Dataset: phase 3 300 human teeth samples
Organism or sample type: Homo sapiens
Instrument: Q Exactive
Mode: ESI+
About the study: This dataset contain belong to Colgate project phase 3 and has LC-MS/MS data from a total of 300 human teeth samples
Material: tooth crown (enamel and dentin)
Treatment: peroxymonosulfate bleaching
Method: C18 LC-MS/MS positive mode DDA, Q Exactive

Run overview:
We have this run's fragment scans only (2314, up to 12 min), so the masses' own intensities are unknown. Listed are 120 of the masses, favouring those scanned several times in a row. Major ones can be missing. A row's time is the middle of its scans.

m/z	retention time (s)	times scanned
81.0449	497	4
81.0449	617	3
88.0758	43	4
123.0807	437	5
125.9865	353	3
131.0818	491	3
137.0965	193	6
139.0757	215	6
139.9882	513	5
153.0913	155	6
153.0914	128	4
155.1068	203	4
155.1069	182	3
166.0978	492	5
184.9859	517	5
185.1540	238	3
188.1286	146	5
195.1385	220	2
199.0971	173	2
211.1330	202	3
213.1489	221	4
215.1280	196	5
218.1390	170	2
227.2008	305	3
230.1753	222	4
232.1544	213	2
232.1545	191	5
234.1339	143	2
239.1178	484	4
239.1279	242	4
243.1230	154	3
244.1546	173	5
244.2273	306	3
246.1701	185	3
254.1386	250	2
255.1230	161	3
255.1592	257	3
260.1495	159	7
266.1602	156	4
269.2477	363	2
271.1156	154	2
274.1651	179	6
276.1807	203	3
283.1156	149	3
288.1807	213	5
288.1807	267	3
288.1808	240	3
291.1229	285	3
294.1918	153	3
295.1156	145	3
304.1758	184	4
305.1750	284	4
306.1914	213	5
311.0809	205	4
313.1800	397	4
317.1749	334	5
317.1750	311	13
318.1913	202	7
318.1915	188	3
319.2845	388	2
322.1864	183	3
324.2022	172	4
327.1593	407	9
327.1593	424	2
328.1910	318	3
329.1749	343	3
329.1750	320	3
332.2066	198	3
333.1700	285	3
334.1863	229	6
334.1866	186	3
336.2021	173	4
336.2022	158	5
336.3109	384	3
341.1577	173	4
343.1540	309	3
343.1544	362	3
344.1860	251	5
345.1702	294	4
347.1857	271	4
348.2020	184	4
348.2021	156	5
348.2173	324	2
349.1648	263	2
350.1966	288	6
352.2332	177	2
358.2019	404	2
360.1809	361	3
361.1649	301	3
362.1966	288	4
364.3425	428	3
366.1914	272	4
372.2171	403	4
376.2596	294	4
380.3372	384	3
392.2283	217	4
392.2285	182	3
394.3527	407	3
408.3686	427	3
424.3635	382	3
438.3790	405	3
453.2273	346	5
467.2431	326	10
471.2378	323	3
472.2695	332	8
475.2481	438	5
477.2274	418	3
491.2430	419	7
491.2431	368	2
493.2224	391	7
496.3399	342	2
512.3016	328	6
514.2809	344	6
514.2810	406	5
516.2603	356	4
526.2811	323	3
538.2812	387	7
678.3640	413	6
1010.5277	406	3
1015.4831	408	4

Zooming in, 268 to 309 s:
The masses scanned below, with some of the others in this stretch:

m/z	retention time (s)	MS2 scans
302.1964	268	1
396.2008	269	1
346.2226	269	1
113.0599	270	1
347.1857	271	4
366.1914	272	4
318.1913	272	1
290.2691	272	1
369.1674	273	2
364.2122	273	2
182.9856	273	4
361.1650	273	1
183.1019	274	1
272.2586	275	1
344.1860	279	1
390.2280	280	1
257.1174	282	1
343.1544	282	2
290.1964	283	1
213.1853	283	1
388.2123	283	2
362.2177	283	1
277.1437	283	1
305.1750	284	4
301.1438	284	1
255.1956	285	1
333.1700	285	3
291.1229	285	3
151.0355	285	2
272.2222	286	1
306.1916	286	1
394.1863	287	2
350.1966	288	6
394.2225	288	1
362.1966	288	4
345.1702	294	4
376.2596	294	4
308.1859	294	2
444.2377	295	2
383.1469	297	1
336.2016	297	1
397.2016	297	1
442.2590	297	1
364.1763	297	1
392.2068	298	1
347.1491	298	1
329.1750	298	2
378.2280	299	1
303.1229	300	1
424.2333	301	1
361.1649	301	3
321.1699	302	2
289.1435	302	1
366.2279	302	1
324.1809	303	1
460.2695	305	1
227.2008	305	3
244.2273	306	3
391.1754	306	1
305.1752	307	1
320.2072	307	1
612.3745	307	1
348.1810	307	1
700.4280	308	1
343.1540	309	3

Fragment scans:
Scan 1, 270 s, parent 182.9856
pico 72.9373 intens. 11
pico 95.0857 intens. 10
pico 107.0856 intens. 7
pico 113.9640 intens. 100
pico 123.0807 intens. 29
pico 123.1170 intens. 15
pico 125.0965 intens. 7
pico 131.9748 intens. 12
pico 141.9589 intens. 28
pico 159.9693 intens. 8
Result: Reads as iron adduct ion (FeC5H7N2O2+).

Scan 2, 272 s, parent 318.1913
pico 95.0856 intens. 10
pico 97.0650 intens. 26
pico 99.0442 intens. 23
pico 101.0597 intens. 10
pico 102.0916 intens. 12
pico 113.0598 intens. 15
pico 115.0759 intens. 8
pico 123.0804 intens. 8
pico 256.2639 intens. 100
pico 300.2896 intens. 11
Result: Ion formula C15H28NO6+; adduct and structure open. A better scan would help confirm this.

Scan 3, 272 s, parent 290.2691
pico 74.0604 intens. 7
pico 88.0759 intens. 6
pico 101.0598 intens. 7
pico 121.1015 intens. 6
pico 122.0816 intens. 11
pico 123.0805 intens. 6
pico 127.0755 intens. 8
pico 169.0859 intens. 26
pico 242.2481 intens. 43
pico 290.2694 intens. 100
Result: C16H36NO3+; most likely C16H35NO3 as [M+H]+. No structure assigned.
Annotated peaks: m/z 290.2694 precursor; m/z 242.2481 C15H32NO+; m/z 127.0755 C7H11O2+; m/z 122.0816 C4H12NO3+; m/z 121.1015 C9H13+; m/z 101.0598 C5H9O2+; m/z 88.0759 C4H10NO+; m/z 74.0604 C3H8NO+
Ranked candidates for C16H35NO3 [M+H]+: N,N-bis(2-hydroxyethyl)dodecan-1-amine oxide, CCCCCCCCCCCC[N+]([O-])(CCO)CCO: 0.21; none of these: 0.79

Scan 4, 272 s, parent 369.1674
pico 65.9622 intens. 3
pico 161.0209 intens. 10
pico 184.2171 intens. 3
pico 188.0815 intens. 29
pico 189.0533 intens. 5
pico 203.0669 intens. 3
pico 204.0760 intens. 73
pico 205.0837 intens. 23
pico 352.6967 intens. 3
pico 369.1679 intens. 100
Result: C20H26NaO5+; most likely C20H26O5 as [M+Na]+. No structure assigned.
Annotated peaks: m/z 369.1679 precursor; m/z 205.0837 C10H14NaO3+; m/z 204.0760 C10H13NaO3+•; m/z 189.0533 C9H10NaO3+; m/z 188.0815 C10H13NaO2+•; m/z 161.0209 C7H6NaO3+

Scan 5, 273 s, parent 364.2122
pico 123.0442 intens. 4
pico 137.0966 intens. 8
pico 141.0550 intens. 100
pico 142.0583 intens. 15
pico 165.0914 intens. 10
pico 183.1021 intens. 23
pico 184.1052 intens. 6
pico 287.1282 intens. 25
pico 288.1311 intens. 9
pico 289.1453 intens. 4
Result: Elutes with scan 4, and together they fit one molecule, C20H26O5, as [M+Na]+ there and [M+NH4]+ here. So this ion is probably C20H30NO5+.
Annotated peaks: m/z 289.1453 C17H21O4+; m/z 287.1282 C17H19O4+; m/z 183.1021 C10H15O3+; m/z 165.0914 C10H13O2+; m/z 141.0550 C7H9O3+; m/z 137.0966 C9H13O+

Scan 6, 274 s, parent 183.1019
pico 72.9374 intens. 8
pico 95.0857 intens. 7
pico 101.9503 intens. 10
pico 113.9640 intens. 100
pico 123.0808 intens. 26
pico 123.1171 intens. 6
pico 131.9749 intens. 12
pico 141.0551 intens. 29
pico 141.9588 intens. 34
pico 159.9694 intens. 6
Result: C10H15O3+; most likely C10H14O3 as [M+H]+. No structure assigned. Some main peaks are unassigned, so the spectrum may be mixed.

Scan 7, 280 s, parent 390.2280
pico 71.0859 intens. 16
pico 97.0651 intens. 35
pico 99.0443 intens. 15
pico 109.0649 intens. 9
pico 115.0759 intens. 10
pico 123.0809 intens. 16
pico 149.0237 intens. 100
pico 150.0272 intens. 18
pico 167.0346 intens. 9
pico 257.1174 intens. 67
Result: C22H32NO5+; most likely C22H28O5 as [M+NH4]+. No structure assigned.
Annotated peaks: m/z 257.1174 C16H17O3+; m/z 167.0346 C8H7O4+; m/z 149.0237 C8H5O3+; m/z 115.0759 C6H11O2+; m/z 109.0649 C7H9O+; m/z 99.0443 C5H7O2+; m/z 97.0651 C6H9O+; m/z 71.0859 C5H11+

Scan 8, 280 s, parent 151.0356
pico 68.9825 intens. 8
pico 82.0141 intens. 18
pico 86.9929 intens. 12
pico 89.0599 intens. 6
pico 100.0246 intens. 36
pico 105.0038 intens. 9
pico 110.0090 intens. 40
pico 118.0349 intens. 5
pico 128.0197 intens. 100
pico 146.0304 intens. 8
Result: Reads as magnesium adduct ion (MgC5H7N2O2+).

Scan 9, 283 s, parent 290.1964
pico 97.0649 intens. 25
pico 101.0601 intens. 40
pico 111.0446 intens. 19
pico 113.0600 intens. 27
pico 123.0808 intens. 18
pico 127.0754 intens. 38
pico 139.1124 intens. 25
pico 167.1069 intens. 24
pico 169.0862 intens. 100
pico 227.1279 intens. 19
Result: C14H28NO5+; most likely C14H24O5 as [M+NH4]+. No structure assigned.
Annotated peaks: m/z 227.1279 C12H19O4+; m/z 139.1124 C9H15O+; m/z 127.0754 C7H11O2+; m/z 113.0600 C6H9O2+; m/z 111.0446 C6H7O2+; m/z 101.0601 C5H9O2+; m/z 97.0649 C6H9O+

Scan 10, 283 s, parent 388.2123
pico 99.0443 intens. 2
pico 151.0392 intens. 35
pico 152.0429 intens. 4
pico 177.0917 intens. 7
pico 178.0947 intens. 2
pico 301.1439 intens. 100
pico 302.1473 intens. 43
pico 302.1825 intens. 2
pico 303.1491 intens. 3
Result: Ion formula probably C22H30NO5+.
Annotated peaks: m/z 301.1439 C18H21O4+; m/z 177.0917 C11H13O2+; m/z 151.0392 C8H7O3+

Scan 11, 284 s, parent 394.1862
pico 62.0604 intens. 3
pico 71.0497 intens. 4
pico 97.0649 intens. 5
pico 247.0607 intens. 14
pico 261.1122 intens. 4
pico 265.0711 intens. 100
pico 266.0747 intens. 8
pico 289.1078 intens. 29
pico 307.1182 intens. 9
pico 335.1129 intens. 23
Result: Ion formula probably C20H28NO7+.
Annotated peaks: m/z 335.1129 C17H19O7+; m/z 307.1182 C16H19O6+; m/z 289.1078 C16H17O5+; m/z 265.0711 C13H13O6+; m/z 261.1122 C15H17O4+; m/z 247.0607 C13H11O5+; m/z 97.0649 C6H9O+

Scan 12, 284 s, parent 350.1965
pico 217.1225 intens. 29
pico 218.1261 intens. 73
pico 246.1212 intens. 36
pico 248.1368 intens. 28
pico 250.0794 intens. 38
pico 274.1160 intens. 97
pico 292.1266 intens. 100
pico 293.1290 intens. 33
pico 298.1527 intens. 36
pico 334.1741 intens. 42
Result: Ion formula probably C19H28NO5+. Some main peaks are unassigned, so the spectrum may be mixed.

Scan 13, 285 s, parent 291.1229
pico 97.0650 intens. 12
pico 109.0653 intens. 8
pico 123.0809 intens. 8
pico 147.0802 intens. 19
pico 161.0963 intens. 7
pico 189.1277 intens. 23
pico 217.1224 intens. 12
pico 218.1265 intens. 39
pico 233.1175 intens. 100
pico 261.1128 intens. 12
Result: C16H19O5+; most likely C16H18O5 as [M+H]+. No structure assigned. A better scan would help confirm this.
Annotated peaks: m/z 261.1128 C15H17O4+; m/z 233.1175 C14H17O3+; m/z 217.1224 C14H17O2+; m/z 189.1277 C13H17O+; m/z 161.0963 C11H13O+; m/z 147.0802 C10H11O+; m/z 109.0653 C7H9O+; m/z 97.0650 C6H9O+

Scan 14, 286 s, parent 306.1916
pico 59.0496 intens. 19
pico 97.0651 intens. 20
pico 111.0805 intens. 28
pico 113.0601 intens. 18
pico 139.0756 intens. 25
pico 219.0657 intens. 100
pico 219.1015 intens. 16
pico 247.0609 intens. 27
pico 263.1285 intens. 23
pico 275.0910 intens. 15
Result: Ion formula probably C14H28NO6+. A better scan would help confirm this. Some main peaks are unassigned, so the spectrum may be mixed.

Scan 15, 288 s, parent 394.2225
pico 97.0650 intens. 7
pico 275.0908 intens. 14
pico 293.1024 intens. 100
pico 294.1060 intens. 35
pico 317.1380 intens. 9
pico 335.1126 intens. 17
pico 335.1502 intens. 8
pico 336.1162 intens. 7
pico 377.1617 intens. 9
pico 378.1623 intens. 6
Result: C21H32NO6+; most likely C21H28O6 as [M+NH4]+. No structure assigned.
Annotated peaks: m/z 335.1502 C18H23O6+; m/z 317.1380 C18H21O5+; m/z 293.1024 C15H17O6+; m/z 97.0650 C6H9O+
Ranked candidates for C21H28O6 [M+NH4]+: CC(C)OC(=O)C1C(=O)CC(C)(O)C(C(=O)OC(C)C)C1c1ccccc1: 0.06; CC(C)OC(=O)C1(C(=O)OC(C)C)CC2(COC(c3ccccc3)OC2)C1: 0.04; none of these: 0.90

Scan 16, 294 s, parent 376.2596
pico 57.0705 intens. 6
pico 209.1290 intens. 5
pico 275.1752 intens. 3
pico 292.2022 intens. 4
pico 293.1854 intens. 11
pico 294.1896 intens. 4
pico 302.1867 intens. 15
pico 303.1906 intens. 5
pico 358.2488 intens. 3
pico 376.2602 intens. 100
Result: Likely CC(C)(C)C(=O)Nc1cc(NC(=O)C(C)(C)C)cc(NC(=O)C(C)(C)C)c1 (C21H33N3O3, [M+H]+).
Annotated peaks: m/z 376.2602 precursor; m/z 358.2488 C21H32N3O2+; m/z 302.1867 C17H24N3O2+; m/z 293.1854 C16H25N2O3+; m/z 292.2022 C16H26N3O2+ (*Nc1cc(NC(=O)C(C)(C)C)cc(NC(=O)C(C)(C)C)c1); m/z 275.1752 C16H23N2O2+ (*c1cc(NC(=O)C(C)(C)C)cc(NC(=O)C(C)(C)C)c1); m/z 209.1290 C11H17N2O2+; m/z 57.0705 C4H9+ (*C(C)(C)C)
Ranked candidates for C21H33N3O3 [M+H]+: CC(C)(C)C(=O)Nc1cc(NC(=O)C(C)(C)C)cc(NC(=O)C(C)(C)C)c1: 0.76; none of these: 0.24

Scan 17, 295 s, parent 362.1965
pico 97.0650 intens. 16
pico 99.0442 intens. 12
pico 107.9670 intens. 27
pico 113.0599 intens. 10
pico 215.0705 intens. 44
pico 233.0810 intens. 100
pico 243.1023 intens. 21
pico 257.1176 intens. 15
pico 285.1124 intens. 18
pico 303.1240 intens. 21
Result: Ion formula probably C20H28NO5+.
Annotated peaks: m/z 303.1240 C17H19O5+; m/z 285.1124 C17H17O4+; m/z 257.1176 C16H17O3+; m/z 243.1023 C15H15O3+; m/z 233.0810 C13H13O4+; m/z 215.0705 C13H11O3+; m/z 113.0599 C6H9O2+; m/z 99.0442 C5H7O2+; m/z 97.0650 C6H9O+

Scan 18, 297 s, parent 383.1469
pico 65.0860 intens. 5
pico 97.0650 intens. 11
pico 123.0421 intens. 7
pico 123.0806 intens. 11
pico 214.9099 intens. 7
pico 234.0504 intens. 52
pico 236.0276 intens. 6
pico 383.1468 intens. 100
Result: Ion formula probably C20H24NaO6+.
Annotated peaks: m/z 383.1468 precursor; m/z 234.0504 C10H11NaO5+•; m/z 123.0421 C5H8NaO2+; m/z 97.0650 C6H9O+
Ranked candidates for C20H24O6 [M+Na]+: CCOC(=O)C1C(=O)C=C(C)C(C(=O)OCC)C1c1ccc(OC)cc1: 0.21; none of these: 0.79

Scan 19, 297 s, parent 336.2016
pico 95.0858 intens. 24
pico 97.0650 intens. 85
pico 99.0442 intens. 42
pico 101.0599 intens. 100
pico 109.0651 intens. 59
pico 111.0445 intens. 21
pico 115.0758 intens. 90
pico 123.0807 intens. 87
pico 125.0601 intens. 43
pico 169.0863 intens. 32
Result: C15H30NO7+; most likely C15H26O7 as [M+NH4]+. No structure assigned.
Annotated peaks: m/z 169.0863 C9H13O3+; m/z 125.0601 C7H9O2+; m/z 115.0758 C6H11O2+; m/z 111.0445 C6H7O2+; m/z 109.0651 C7H9O+; m/z 101.0599 C5H9O2+; m/z 99.0442 C5H7O2+; m/z 97.0650 C6H9O+; m/z 95.0858 C7H11+

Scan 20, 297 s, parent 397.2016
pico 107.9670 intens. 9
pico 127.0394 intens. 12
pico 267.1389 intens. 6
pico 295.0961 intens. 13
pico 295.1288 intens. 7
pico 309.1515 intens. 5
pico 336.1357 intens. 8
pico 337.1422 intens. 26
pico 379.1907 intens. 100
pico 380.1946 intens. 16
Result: C24H29O5+; most likely C24H28O5 as [M+H]+. No structure assigned.
Annotated peaks: m/z 379.1907 C24H27O4+; m/z 295.0961 C18H15O4+; m/z 267.1389 C18H19O2+; m/z 127.0394 C6H7O3+

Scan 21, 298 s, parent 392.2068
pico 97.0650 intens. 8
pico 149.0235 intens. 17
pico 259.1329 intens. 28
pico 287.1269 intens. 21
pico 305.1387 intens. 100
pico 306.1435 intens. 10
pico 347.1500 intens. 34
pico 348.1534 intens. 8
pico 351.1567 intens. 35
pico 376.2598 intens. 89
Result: Ion formula probably C21H30NO6+.
Annotated peaks: m/z 347.1500 C19H23O6+; m/z 305.1387 C17H21O5+; m/z 259.1329 C16H19O3+; m/z 149.0235 C8H5O3+; m/z 97.0650 C6H9O+

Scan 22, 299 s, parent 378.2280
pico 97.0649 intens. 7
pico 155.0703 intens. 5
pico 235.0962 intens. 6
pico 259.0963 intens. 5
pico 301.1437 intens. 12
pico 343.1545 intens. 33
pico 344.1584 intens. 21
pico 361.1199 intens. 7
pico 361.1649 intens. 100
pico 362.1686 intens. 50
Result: Ion formula C21H32NO5+; adduct and structure open. A better scan would help confirm this. Some main peaks are unassigned, so the spectrum may be mixed.

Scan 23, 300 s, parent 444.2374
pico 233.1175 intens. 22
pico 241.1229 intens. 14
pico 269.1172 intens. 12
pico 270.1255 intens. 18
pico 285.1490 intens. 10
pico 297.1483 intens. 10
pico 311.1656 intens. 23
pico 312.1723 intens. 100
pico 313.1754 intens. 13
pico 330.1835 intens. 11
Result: C25H34NO6+; most likely C25H30O6 as [M+NH4]+. No structure assigned.
Annotated peaks: m/z 330.1835 C20H26O4+•; m/z 312.1723 C20H24O3+•; m/z 311.1656 C20H23O3+; m/z 297.1483 C19H21O3+; m/z 285.1490 C18H21O3+; m/z 270.1255 C17H18O3+•; m/z 269.1172 C17H17O3+; m/z 241.1229 C16H17O2+; m/z 233.1175 C14H17O3+

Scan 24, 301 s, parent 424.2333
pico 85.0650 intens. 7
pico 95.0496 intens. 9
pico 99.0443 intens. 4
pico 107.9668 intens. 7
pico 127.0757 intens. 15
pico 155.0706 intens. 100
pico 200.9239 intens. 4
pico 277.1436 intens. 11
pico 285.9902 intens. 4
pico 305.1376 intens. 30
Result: C22H34NO7+; most likely C22H30O7 as [M+NH4]+. No structure assigned. A better scan would help confirm this.
Annotated peaks: m/z 277.1436 C16H21O4+; m/z 155.0706 C8H11O3+; m/z 127.0757 C7H11O2+; m/z 95.0496 C6H7O+; m/z 85.0650 C5H9O+

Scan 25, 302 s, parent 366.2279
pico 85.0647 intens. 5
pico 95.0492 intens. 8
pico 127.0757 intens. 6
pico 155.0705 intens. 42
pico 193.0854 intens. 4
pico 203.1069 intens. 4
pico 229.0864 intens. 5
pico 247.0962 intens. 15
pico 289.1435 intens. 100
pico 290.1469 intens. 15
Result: C20H32NO5+; most likely C20H28O5 as [M+NH4]+. No structure assigned.
Annotated peaks: m/z 289.1435 C17H21O4+; m/z 155.0705 C8H11O3+; m/z 127.0757 C7H11O2+; m/z 95.0492 C6H7O+; m/z 85.0647 C5H9O+

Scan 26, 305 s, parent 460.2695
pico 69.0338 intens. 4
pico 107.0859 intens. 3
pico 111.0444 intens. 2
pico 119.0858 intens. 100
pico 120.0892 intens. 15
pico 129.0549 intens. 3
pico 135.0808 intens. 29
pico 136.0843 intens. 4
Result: By mass alone: 135.0808 C9H11O+, 119.0858 C9H11+. Formula: undetermined. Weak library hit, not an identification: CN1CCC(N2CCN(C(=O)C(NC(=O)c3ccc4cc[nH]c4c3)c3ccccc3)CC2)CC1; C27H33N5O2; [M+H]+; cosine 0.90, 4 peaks.

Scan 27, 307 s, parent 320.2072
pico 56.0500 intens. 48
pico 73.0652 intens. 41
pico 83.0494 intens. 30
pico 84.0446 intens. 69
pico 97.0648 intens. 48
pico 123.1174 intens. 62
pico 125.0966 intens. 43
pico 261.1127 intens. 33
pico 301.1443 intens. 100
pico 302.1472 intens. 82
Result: Ion formula C15H30NO6+; adduct and structure open.
Annotated peaks: m/z 125.0966 C8H13O+; m/z 123.1174 C9H15+; m/z 97.0648 C6H9O+; m/z 83.0494 C5H7O+; m/z 73.0652 C4H9O+

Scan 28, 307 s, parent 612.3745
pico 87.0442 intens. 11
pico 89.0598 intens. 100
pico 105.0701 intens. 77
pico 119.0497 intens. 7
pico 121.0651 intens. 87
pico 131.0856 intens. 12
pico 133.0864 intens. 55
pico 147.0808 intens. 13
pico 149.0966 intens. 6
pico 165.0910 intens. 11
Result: C32H54NO10+; most likely C32H50O10 as [M+NH4]+. No structure assigned.
Annotated peaks: m/z 165.0910 C10H13O2+; m/z 149.0966 C10H13O+; m/z 147.0808 C10H11O+; m/z 133.0864 C6H13O3+; m/z 131.0856 C10H11+; m/z 121.0651 C8H9O+; m/z 119.0497 C8H7O+; m/z 105.0701 C8H9+; m/z 89.0598 C4H9O2+; m/z 87.0442 C4H7O2+
Ranked candidates for C32H50O10 [M+NH4]+: CC(c1ccccc1)c1ccc(OCCOCCOCCOCCOCCOCCOCCOCCOCCO)cc1 (in silico): 0.09; OCCOCCOCCOCCOCCOCCOCCOCCOCCOc1ccccc1CCc1ccccc1 (in silico): 0.03; none of these: 0.88

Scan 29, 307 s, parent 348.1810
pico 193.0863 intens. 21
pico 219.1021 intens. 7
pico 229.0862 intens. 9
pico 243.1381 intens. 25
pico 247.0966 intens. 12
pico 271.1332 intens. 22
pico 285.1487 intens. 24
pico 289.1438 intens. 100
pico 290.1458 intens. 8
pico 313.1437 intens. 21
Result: C19H26NO5+; most likely C19H22O5 as [M+NH4]+. No structure assigned.
Annotated peaks: m/z 313.1437 C19H21O4+; m/z 289.1438 C17H21O4+; m/z 285.1487 C18H21O3+; m/z 271.1332 C17H19O3+; m/z 247.0966 C14H15O4+; m/z 243.1381 C16H19O2+; m/z 229.0862 C14H13O3+; m/z 219.1021 C13H15O3+; m/z 193.0863 C11H13O3+

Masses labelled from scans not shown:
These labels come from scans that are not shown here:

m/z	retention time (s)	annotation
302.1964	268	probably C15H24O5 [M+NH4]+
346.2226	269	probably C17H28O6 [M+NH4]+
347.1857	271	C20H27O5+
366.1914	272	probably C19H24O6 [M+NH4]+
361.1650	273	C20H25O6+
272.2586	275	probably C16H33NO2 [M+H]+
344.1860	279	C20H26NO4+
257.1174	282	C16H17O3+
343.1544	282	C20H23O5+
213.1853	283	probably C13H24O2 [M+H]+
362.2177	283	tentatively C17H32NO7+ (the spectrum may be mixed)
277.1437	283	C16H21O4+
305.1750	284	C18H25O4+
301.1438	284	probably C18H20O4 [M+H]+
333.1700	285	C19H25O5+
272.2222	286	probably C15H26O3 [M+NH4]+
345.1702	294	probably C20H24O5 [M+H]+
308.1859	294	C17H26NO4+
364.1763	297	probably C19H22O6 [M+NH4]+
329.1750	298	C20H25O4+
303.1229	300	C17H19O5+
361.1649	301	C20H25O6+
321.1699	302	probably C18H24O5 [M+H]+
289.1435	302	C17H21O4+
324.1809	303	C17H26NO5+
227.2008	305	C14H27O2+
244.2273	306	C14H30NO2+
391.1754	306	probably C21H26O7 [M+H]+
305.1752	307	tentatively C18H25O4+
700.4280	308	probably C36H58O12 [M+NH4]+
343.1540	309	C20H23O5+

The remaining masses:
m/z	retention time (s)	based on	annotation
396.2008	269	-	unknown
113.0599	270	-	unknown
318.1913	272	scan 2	probably C15H28NO6+
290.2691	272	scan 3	probably C16H35NO3 [M+H]+
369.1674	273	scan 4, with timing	probably [M+Na]+ of the molecule that gives 364.2122 (C20H26O5)
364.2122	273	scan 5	probably C20H26O5 [M+NH4]+
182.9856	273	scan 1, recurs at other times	probably an iron adduct ion (perhaps background, or a peak's tail)
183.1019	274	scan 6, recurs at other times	probably C10H14O3 [M+H]+ (the spectrum may be mixed) (perhaps background, or a peak's tail)
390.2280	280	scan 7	probably C22H28O5 [M+NH4]+
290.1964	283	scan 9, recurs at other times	probably C14H24O5 [M+NH4]+ (perhaps background, or a peak's tail)
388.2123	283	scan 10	tentatively C22H30NO5+
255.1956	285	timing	probably [M+H]+ of the molecule that gives 272.2222 (C15H26O3)
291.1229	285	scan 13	probably C16H18O5 [M+H]+
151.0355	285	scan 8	probably a magnesium adduct ion
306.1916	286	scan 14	tentatively C14H28NO6+ (the spectrum may be mixed)
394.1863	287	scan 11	tentatively C20H28NO7+
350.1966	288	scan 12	tentatively C19H28NO5+ (the spectrum may be mixed)
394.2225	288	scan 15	probably C21H28O6 [M+NH4]+
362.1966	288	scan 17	tentatively C20H28NO5+
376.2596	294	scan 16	likely CC(C)(C)C(=O)Nc1cc(NC(=O)C(C)(C)C)cc(NC(=O)C(C)(C)C)c1, C21H33N3O3 [M+H]+, usually a lab contaminant
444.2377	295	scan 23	probably C25H30O6 [M+NH4]+
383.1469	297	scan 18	tentatively C20H24NaO6+
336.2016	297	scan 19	probably C15H26O7 [M+NH4]+
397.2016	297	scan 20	probably C24H28O5 [M+H]+
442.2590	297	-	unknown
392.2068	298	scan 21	tentatively C21H30NO6+
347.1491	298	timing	probably [M+H]+ of the molecule that gives 364.1763 (C19H22O6)
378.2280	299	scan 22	probably C21H32NO5+ (the spectrum may be mixed)
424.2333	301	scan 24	probably C22H30O7 [M+NH4]+
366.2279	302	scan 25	probably C20H28O5 [M+NH4]+
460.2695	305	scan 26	unknown
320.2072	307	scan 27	C15H30NO6+
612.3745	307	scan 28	probably C32H50O10 [M+NH4]+
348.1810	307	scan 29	probably C19H22O5 [M+NH4]+

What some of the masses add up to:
- At 273 s, 2 masses probably come from one molecule, C20H26O5: 364.2122 [M+NH4]+ and 369.1674 [M+Na]+.
- At 286 s, 2 masses probably come from one molecule, C15H26O3: 272.2222 [M+NH4]+ and 255.1956 [M+H]+.
- At 297 s, 2 masses probably come from one molecule, C19H22O6: 364.1763 [M+NH4]+ and 347.1491 [M+H]+.